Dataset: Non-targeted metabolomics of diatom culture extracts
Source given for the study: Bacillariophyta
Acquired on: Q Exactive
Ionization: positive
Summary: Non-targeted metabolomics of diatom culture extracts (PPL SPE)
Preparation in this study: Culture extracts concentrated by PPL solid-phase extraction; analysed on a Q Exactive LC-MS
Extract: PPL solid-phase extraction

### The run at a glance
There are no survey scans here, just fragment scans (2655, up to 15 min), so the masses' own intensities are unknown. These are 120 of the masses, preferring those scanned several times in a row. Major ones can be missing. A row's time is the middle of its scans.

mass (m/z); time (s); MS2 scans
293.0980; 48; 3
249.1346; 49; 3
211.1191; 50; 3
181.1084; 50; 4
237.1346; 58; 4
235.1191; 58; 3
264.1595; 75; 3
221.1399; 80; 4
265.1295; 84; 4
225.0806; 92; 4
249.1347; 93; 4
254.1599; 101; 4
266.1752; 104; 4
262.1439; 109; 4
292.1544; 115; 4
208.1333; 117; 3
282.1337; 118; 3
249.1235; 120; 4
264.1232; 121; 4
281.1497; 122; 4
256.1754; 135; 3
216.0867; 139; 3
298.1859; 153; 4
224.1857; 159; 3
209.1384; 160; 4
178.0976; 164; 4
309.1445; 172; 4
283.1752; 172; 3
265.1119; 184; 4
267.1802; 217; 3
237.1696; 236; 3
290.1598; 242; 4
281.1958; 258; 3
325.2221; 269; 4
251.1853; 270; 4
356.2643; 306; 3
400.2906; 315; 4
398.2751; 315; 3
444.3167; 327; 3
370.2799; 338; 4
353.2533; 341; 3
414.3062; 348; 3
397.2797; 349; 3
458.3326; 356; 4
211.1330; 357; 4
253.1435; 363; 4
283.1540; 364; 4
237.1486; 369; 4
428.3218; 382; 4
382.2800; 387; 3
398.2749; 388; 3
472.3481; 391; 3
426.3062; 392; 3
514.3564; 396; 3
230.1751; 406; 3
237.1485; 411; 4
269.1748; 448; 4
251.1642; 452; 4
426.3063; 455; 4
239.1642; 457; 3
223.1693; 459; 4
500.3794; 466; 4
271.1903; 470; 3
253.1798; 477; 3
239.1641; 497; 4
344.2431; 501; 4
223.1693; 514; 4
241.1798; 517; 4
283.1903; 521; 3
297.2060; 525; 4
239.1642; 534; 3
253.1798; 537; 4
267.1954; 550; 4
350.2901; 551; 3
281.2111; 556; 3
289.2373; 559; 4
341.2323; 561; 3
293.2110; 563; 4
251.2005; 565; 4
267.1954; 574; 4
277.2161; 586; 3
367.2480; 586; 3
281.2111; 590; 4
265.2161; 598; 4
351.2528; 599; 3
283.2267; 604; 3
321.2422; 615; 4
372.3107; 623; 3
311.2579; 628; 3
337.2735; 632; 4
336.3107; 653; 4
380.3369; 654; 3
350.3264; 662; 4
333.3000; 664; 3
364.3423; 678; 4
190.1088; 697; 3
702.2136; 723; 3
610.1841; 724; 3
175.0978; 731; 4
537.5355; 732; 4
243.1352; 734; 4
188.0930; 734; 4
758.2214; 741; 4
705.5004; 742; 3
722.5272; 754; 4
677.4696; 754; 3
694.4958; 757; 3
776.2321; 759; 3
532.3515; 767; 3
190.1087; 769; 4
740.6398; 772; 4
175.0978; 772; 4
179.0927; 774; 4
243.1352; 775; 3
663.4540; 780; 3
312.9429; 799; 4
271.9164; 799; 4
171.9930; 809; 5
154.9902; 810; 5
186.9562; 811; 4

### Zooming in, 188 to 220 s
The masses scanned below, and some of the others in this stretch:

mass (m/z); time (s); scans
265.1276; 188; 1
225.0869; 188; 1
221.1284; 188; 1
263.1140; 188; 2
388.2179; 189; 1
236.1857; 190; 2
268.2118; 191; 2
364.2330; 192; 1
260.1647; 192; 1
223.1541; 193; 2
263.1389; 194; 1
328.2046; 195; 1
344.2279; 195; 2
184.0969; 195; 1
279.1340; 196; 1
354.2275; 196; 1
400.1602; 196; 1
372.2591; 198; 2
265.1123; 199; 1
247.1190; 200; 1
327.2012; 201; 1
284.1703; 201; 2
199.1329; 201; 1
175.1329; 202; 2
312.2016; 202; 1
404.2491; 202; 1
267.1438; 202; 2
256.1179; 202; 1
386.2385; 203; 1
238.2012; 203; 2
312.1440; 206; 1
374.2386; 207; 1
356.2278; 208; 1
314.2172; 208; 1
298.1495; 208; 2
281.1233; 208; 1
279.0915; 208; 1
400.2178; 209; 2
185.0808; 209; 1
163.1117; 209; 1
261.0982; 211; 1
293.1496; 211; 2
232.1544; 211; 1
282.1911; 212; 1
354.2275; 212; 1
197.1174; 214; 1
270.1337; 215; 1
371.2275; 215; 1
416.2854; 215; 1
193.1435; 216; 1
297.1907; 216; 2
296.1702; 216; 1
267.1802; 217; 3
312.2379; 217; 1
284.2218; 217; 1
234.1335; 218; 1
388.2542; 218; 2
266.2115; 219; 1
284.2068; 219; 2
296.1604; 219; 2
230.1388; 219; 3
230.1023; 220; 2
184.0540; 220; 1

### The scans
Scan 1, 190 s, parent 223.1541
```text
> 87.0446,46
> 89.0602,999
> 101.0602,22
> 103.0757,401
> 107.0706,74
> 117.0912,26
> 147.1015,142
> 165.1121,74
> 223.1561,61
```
Composition C10H23O5+; not identified further. Class: Organooxygen compounds.

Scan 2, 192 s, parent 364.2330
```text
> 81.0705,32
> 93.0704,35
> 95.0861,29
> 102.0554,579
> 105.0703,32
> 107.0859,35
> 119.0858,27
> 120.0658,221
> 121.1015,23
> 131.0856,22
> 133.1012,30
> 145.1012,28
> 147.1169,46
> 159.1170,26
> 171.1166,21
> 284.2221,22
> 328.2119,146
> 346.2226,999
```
Tentative composition C17H34NO7+.

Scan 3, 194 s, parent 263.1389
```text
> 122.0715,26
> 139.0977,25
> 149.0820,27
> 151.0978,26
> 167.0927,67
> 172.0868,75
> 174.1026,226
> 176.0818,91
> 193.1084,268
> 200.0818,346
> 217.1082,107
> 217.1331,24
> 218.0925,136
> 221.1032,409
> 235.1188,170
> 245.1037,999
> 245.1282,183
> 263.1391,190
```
Mass differences fit H2O to 245.1282. Tentative composition C14H19N2O3+. Another ion of the same compound would help confirm this.

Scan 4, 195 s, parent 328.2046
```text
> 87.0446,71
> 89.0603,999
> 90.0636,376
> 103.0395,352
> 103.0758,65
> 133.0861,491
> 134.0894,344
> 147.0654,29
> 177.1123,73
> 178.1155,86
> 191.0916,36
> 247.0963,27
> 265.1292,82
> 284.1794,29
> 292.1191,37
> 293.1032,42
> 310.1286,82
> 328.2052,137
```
[M+H]+ of C14H30O8: heptaethylene glycol, OCCOCCOCCOCCOCCOCCOCCO. Class: Organooxygen compounds. The selected precursor is its M+1 isotope peak.

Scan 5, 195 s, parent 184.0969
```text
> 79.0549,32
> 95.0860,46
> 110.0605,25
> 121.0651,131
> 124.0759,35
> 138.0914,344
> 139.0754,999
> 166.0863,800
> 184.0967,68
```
Composition C9H14NO3+; not identified further.
Structure candidates for C9H13NO3 [M+H]+, most likely first:
3-carbamoylbicyclo[2.2.1]heptane-2-carboxylic acid, NC(=O)C1C2CCC(C2)C1C(=O)O, p=0.19
2-(hex-5-ynoylamino)propanoic acid, C#CCCCC(=O)NC(C)C(=O)O, p=0.03
other, p=0.78

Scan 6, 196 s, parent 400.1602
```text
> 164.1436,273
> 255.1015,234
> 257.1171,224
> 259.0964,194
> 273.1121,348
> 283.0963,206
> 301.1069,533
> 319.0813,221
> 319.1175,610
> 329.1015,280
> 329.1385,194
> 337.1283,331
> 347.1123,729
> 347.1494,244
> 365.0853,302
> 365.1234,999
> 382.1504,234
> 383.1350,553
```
Composition C18H26NO9+; not identified further.

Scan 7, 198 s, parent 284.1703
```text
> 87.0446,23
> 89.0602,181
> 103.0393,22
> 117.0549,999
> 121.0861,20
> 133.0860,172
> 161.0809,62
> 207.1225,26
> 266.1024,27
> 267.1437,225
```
Mass differences fit NH3 to 267.1437. [M+NH4]+ of C11H22O7; best candidate, uncertain: COC(=O)COCCOCCOCCOCCO. Class: Carboxylic acids and derivatives.
Structure candidates for C11H22O7 [M+NH4]+, most likely first:
COC(=O)COCCOCCOCCOCCO, p=0.69
other, p=0.31

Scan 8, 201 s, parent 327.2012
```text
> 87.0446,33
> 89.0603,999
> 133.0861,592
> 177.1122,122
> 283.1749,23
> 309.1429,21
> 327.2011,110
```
Composition C14H31O8+; not identified further.

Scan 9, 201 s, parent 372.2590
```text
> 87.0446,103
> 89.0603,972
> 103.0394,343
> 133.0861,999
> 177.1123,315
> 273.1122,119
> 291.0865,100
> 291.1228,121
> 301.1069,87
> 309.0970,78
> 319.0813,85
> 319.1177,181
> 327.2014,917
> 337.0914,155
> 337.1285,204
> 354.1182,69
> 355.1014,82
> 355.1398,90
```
Ion C16H38NO8+, likely [M+NH4]+ of C16H34O8; structure open. Class: Organooxygen compounds.
Structure candidates for C16H34O8 [M+NH4]+, most likely first:
CCOCCOCCOCCOCCOCCOCCOCCO, p=0.20
other, p=0.80

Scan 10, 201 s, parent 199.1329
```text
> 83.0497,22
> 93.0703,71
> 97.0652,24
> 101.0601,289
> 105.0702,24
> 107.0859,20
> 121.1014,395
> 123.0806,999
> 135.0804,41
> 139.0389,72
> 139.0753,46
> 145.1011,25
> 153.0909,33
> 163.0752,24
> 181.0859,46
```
Ion C11H19O3+, likely [M+H]+ of C11H18O3; structure open.

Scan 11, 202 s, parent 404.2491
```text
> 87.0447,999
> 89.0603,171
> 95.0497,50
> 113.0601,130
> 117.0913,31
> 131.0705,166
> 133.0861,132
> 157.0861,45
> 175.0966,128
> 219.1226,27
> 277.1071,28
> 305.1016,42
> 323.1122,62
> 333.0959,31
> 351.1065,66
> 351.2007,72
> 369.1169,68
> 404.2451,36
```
Composition C16H38NO10+; not identified further. Another ion of the same compound would help confirm this.

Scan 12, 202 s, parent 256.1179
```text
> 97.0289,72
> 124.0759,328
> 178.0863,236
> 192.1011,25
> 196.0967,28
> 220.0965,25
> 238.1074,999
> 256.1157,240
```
Ion C12H18NO5+, likely [M+H]+ of C12H17NO5; structure open.
Structure candidates for C12H17NO5 [M+H]+, most likely first:
Rubrobramide, CC(C)CC12NC(=O)C3(O)C(=O)CC(C)(OC13)O2, p=0.23
CCC(C)C12NC(=O)C3(O)C(=O)CC(C)(OC31)O2, p=0.04
COC(=O)CCC1C(=O)NC2(C)OC(=O)CC12C, p=0.04
other, p=0.69

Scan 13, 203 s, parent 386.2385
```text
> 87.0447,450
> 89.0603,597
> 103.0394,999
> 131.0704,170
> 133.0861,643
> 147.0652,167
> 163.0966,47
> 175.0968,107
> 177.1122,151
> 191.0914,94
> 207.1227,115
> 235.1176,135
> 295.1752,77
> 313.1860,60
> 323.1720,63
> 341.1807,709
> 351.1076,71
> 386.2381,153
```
Ion C16H36NO9+, likely [M+NH4]+ of C16H32O9; structure open.
Structure candidates for C16H32O9 [M+NH4]+, most likely first:
CCOC(=O)COCCOCCOCCOCCOCCOCCO, p=0.14
other, p=0.86

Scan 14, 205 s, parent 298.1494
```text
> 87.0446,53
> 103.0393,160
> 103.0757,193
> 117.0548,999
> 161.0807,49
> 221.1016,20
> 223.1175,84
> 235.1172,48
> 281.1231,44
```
[M+NH4]+ of C11H20O8; best candidate, uncertain: COC(=O)COCCOCCOCCOCC(=O)O. Class: Carboxylic acids and derivatives.
Structure candidates for C11H20O8 [M+NH4]+, most likely first:
COC(=O)COCCOCCOCCOCC(=O)O, p=0.57
other, p=0.43

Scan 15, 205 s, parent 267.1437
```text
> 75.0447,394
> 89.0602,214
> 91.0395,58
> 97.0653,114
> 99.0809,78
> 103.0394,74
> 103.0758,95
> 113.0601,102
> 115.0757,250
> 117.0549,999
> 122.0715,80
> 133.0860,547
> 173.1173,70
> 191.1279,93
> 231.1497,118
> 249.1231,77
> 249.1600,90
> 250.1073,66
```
Appears at about the same time as scan 7, and the two masses fit one molecule, C11H22O7, as [M+NH4]+ there and [M+H]+ here. That would make the ion C11H23O7+.

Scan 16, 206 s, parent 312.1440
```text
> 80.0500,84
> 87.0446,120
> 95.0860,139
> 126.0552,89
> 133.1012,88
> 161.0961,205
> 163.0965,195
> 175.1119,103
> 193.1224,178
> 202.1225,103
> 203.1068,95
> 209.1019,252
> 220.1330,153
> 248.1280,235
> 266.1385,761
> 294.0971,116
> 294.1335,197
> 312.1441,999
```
[M+H]+ of C15H21NO6. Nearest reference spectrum 3-Pyrrolidineacetic acid, 2-carboxy-4-[(1Z,3E,5R)-5-carboxy-1-methyl-1,3-hexadien-1-yl]-, (2S,3S,4S)-, O=C(O)C1NCC(C(C)=CC=CC(C)C(=O)O)C1CC(=O)O; the fit is partial, so an isomer is as likely. Compound class: Carboxylic acids and derivatives.

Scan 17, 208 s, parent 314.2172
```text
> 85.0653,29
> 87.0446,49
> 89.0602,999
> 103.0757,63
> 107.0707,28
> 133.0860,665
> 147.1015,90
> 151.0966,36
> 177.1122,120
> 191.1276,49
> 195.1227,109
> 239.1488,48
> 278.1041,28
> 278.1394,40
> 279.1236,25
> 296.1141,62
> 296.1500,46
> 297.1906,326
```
Ion C13H32NO7+, likely [M+NH4]+ of C13H28O7; structure open.

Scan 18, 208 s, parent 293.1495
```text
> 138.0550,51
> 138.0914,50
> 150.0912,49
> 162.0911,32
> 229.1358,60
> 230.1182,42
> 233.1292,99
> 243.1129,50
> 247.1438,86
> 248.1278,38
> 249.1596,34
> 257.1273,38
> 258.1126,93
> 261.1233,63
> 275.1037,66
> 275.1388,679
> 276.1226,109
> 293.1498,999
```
Composition C15H21N2O4+; not identified further.

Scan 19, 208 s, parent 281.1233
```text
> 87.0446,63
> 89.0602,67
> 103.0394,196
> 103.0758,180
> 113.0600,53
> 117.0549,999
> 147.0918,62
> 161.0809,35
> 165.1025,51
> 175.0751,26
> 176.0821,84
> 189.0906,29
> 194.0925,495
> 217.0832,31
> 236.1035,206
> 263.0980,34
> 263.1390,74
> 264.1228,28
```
Appears at about the same time as scan 14, and together they fit one molecule, C11H20O8, as [M+NH4]+ there and [M+H]+ here. So this ion is probably C11H21O8+.
Structure candidates for C11H20O8 [M+H]+, most likely first:
COC(=O)COCCOCCOCCOCC(=O)O, p=0.27
other, p=0.73

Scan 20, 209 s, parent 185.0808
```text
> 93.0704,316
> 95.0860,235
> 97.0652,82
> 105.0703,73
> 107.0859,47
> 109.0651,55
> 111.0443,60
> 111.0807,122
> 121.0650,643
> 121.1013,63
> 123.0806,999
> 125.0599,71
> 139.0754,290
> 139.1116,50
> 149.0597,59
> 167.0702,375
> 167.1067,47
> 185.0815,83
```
Ion C9H13O4+, likely [M+H]+ of C9H12O4; structure open.

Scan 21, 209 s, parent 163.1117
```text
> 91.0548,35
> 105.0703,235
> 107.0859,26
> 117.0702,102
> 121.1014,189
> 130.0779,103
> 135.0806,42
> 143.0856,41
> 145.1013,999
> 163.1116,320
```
Composition C11H15O+; not identified further.

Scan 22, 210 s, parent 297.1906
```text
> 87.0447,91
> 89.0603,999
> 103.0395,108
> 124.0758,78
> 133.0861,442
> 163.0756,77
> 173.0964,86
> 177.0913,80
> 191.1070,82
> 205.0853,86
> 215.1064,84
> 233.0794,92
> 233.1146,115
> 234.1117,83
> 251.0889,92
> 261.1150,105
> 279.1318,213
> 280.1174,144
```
Ion C13H29O7+, likely [M+H]+ of C13H28O7; structure open.
Structure candidates for C13H28O7 [M+H]+, most likely first:
hexaethylene glycol monomethyl ether, COCCOCCOCCOCCOCCOCCO, p=0.14
other, p=0.86

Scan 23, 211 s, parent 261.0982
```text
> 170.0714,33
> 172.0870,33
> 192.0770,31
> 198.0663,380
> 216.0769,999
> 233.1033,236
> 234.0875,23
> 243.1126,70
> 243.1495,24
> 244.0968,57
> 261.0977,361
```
Composition C12H13N4O3+; not identified further.

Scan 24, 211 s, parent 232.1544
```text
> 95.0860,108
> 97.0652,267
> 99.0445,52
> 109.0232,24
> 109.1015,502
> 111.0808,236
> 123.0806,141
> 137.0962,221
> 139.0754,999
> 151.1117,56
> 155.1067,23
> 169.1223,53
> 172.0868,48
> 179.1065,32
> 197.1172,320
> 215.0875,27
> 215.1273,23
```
Composition C11H22NO4+; not identified further.

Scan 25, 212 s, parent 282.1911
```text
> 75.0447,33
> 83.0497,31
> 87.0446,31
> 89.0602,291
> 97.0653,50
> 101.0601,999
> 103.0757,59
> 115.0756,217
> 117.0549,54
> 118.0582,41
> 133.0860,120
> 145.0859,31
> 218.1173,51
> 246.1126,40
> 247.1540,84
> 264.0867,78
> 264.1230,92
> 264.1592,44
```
Ion C12H28NO6+, likely [M+NH4]+ of C12H24O6; structure open.
Structure candidates for C12H24O6 [M+NH4]+, most likely first:
18-Crown-6, C1COCCOCCOCCOCCOCCO1, p=0.10
other, p=0.90

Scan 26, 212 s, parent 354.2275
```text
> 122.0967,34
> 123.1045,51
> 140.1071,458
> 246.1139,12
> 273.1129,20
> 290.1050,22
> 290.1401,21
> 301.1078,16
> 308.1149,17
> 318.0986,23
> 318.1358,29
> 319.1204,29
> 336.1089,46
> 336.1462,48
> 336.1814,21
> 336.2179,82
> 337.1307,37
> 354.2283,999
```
Mass differences fit H2O to 336.2179. Ion C19H32NO5+, likely [M+H]+ of C19H31NO5; structure open.

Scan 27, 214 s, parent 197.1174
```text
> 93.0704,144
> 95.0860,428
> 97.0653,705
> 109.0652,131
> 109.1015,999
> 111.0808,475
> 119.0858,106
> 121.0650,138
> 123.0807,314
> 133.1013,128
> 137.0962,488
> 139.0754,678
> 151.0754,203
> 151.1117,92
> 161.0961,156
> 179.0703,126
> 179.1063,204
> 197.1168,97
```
Composition C11H17O3+; not identified further.

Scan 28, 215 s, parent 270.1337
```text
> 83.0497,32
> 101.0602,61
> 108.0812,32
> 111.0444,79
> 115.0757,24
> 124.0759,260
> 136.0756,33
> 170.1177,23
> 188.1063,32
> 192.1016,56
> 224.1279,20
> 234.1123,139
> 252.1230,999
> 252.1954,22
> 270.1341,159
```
Ion C13H20NO5+, likely [M+H]+ of C13H19NO5; structure open.

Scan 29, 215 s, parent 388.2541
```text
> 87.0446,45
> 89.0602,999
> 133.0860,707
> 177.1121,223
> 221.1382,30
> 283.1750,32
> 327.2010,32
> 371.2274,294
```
[M+NH4]+ of C16H34O9: Octaethylene glycol, OCCOCCOCCOCCOCCOCCOCCOCCO. Class: Organooxygen compounds.
Structure candidates for C16H34O9 [M+NH4]+, most likely first:
Octaethylene glycol, OCCOCCOCCOCCOCCOCCOCCOCCO, p=0.91
other, p=0.09

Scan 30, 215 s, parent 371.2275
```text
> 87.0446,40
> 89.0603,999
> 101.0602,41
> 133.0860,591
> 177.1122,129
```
Appears at about the same time as scan 29, and together they fit one molecule, C16H34O9, as [M+NH4]+ there and [M+H]+ here. So this ion is probably C16H35O9+.

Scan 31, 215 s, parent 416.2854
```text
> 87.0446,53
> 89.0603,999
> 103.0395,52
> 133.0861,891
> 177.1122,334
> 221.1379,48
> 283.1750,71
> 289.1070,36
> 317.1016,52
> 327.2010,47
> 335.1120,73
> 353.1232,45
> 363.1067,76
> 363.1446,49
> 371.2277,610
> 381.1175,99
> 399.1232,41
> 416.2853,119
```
Ion C18H42NO9+, likely [M+NH4]+ of C18H38O9; structure open. Class: Organooxygen compounds.

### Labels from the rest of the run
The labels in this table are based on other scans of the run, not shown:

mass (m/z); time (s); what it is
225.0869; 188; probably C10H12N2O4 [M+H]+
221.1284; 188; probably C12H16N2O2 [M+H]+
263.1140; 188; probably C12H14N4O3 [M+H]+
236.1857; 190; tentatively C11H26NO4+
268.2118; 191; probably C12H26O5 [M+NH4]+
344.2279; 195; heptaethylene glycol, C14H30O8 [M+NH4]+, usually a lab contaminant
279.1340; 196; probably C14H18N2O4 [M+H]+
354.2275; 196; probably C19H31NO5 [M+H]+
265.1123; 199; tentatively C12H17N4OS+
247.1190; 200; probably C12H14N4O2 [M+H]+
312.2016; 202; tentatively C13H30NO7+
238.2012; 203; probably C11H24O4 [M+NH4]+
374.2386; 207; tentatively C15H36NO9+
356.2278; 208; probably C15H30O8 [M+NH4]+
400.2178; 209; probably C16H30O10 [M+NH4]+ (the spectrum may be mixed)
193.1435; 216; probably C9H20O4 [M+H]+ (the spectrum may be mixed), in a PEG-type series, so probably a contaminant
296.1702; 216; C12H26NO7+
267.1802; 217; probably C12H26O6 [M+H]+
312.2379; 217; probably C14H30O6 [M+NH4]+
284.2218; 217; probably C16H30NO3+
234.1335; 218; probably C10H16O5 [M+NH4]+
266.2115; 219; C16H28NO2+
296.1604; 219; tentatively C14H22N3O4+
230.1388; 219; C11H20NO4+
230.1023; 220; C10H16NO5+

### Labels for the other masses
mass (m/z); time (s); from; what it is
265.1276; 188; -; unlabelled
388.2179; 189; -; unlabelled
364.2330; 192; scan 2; tentatively C17H34NO7+
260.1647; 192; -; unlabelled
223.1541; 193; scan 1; C10H23O5+
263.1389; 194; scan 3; tentatively C14H19N2O3+
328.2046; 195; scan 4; perhaps an isotope peak of C14H31O8+
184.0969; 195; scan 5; C9H14NO3+
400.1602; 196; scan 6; C18H26NO9+
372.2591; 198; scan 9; probably C16H34O8 [M+NH4]+, in a PEG-type series, so probably a contaminant
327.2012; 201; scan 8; C14H31O8+, in a PEG-type series, so probably a contaminant
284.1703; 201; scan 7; tentatively COC(=O)COCCOCCOCCOCCO, C11H22O7 [M+NH4]+, usually a lab contaminant
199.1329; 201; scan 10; probably C11H18O3 [M+H]+
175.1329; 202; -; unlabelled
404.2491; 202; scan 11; probably C16H38NO10+
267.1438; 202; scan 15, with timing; probably [M+H]+ of the molecule that gives 284.1703 (tentatively COC(=O)COCCOCCOCCOCCO), usually a lab contaminant
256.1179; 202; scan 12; probably C12H17NO5 [M+H]+
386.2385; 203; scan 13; probably C16H32O9 [M+NH4]+, in a PEG-type series, so probably a contaminant
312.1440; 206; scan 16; tentatively 3-Pyrrolidineacetic acid, 2-carboxy-4-[(1Z,3E,5R)-5-carboxy-1-methyl-1,3-hexadien-1-yl]-, (2S,3S,4S)- or an isomer, C15H21NO6 [M+H]+
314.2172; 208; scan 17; probably C13H28O7 [M+NH4]+
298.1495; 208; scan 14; tentatively COC(=O)COCCOCCOCCOCC(=O)O, C11H20O8 [M+NH4]+, usually a lab contaminant
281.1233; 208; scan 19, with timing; probably [M+H]+ of the molecule that gives 298.1495 (tentatively COC(=O)COCCOCCOCCOCC(=O)O), usually a lab contaminant
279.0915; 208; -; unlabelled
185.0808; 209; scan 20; probably C9H12O4 [M+H]+
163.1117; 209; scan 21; C11H15O+
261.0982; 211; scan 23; C12H13N4O3+
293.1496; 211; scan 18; C15H21N2O4+
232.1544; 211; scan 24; C11H22NO4+
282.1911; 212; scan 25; probably C12H24O6 [M+NH4]+
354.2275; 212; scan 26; probably C19H31NO5 [M+H]+
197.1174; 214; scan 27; C11H17O3+
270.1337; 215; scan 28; probably C13H19NO5 [M+H]+
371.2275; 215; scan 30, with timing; probably [M+H]+ of the molecule that gives 388.2542 (Octaethylene glycol), usually a lab contaminant
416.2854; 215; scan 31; probably C18H38O9 [M+NH4]+, in a PEG-type series, so probably a contaminant
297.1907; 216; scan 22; probably C13H28O7 [M+H]+
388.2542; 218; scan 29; Octaethylene glycol, C16H34O9 [M+NH4]+, usually a lab contaminant
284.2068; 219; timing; probably [M+NH4]+ of the molecule that gives 267.1802 (C12H26O6)
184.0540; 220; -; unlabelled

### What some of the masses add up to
- At 201 s, 2 masses probably come from one molecule, tentatively COC(=O)COCCOCCOCCOCCO (C11H22O7), usually a lab contaminant: 284.1703 [M+NH4]+ and 267.1438 [M+H]+.
- At 208 s, 2 masses probably come from one molecule, tentatively COC(=O)COCCOCCOCCOCC(=O)O (C11H20O8), usually a lab contaminant: 298.1495 [M+NH4]+ and 281.1233 [M+H]+.
- At 217 s, 2 masses probably come from one molecule, C12H26O6: 267.1802 [M+H]+ and 284.2068 [M+NH4]+.
- At 218 s, 2 masses probably come from one molecule, Octaethylene glycol (C16H34O9), usually a lab contaminant: 388.2542 [M+NH4]+ and 371.2275 [M+H]+.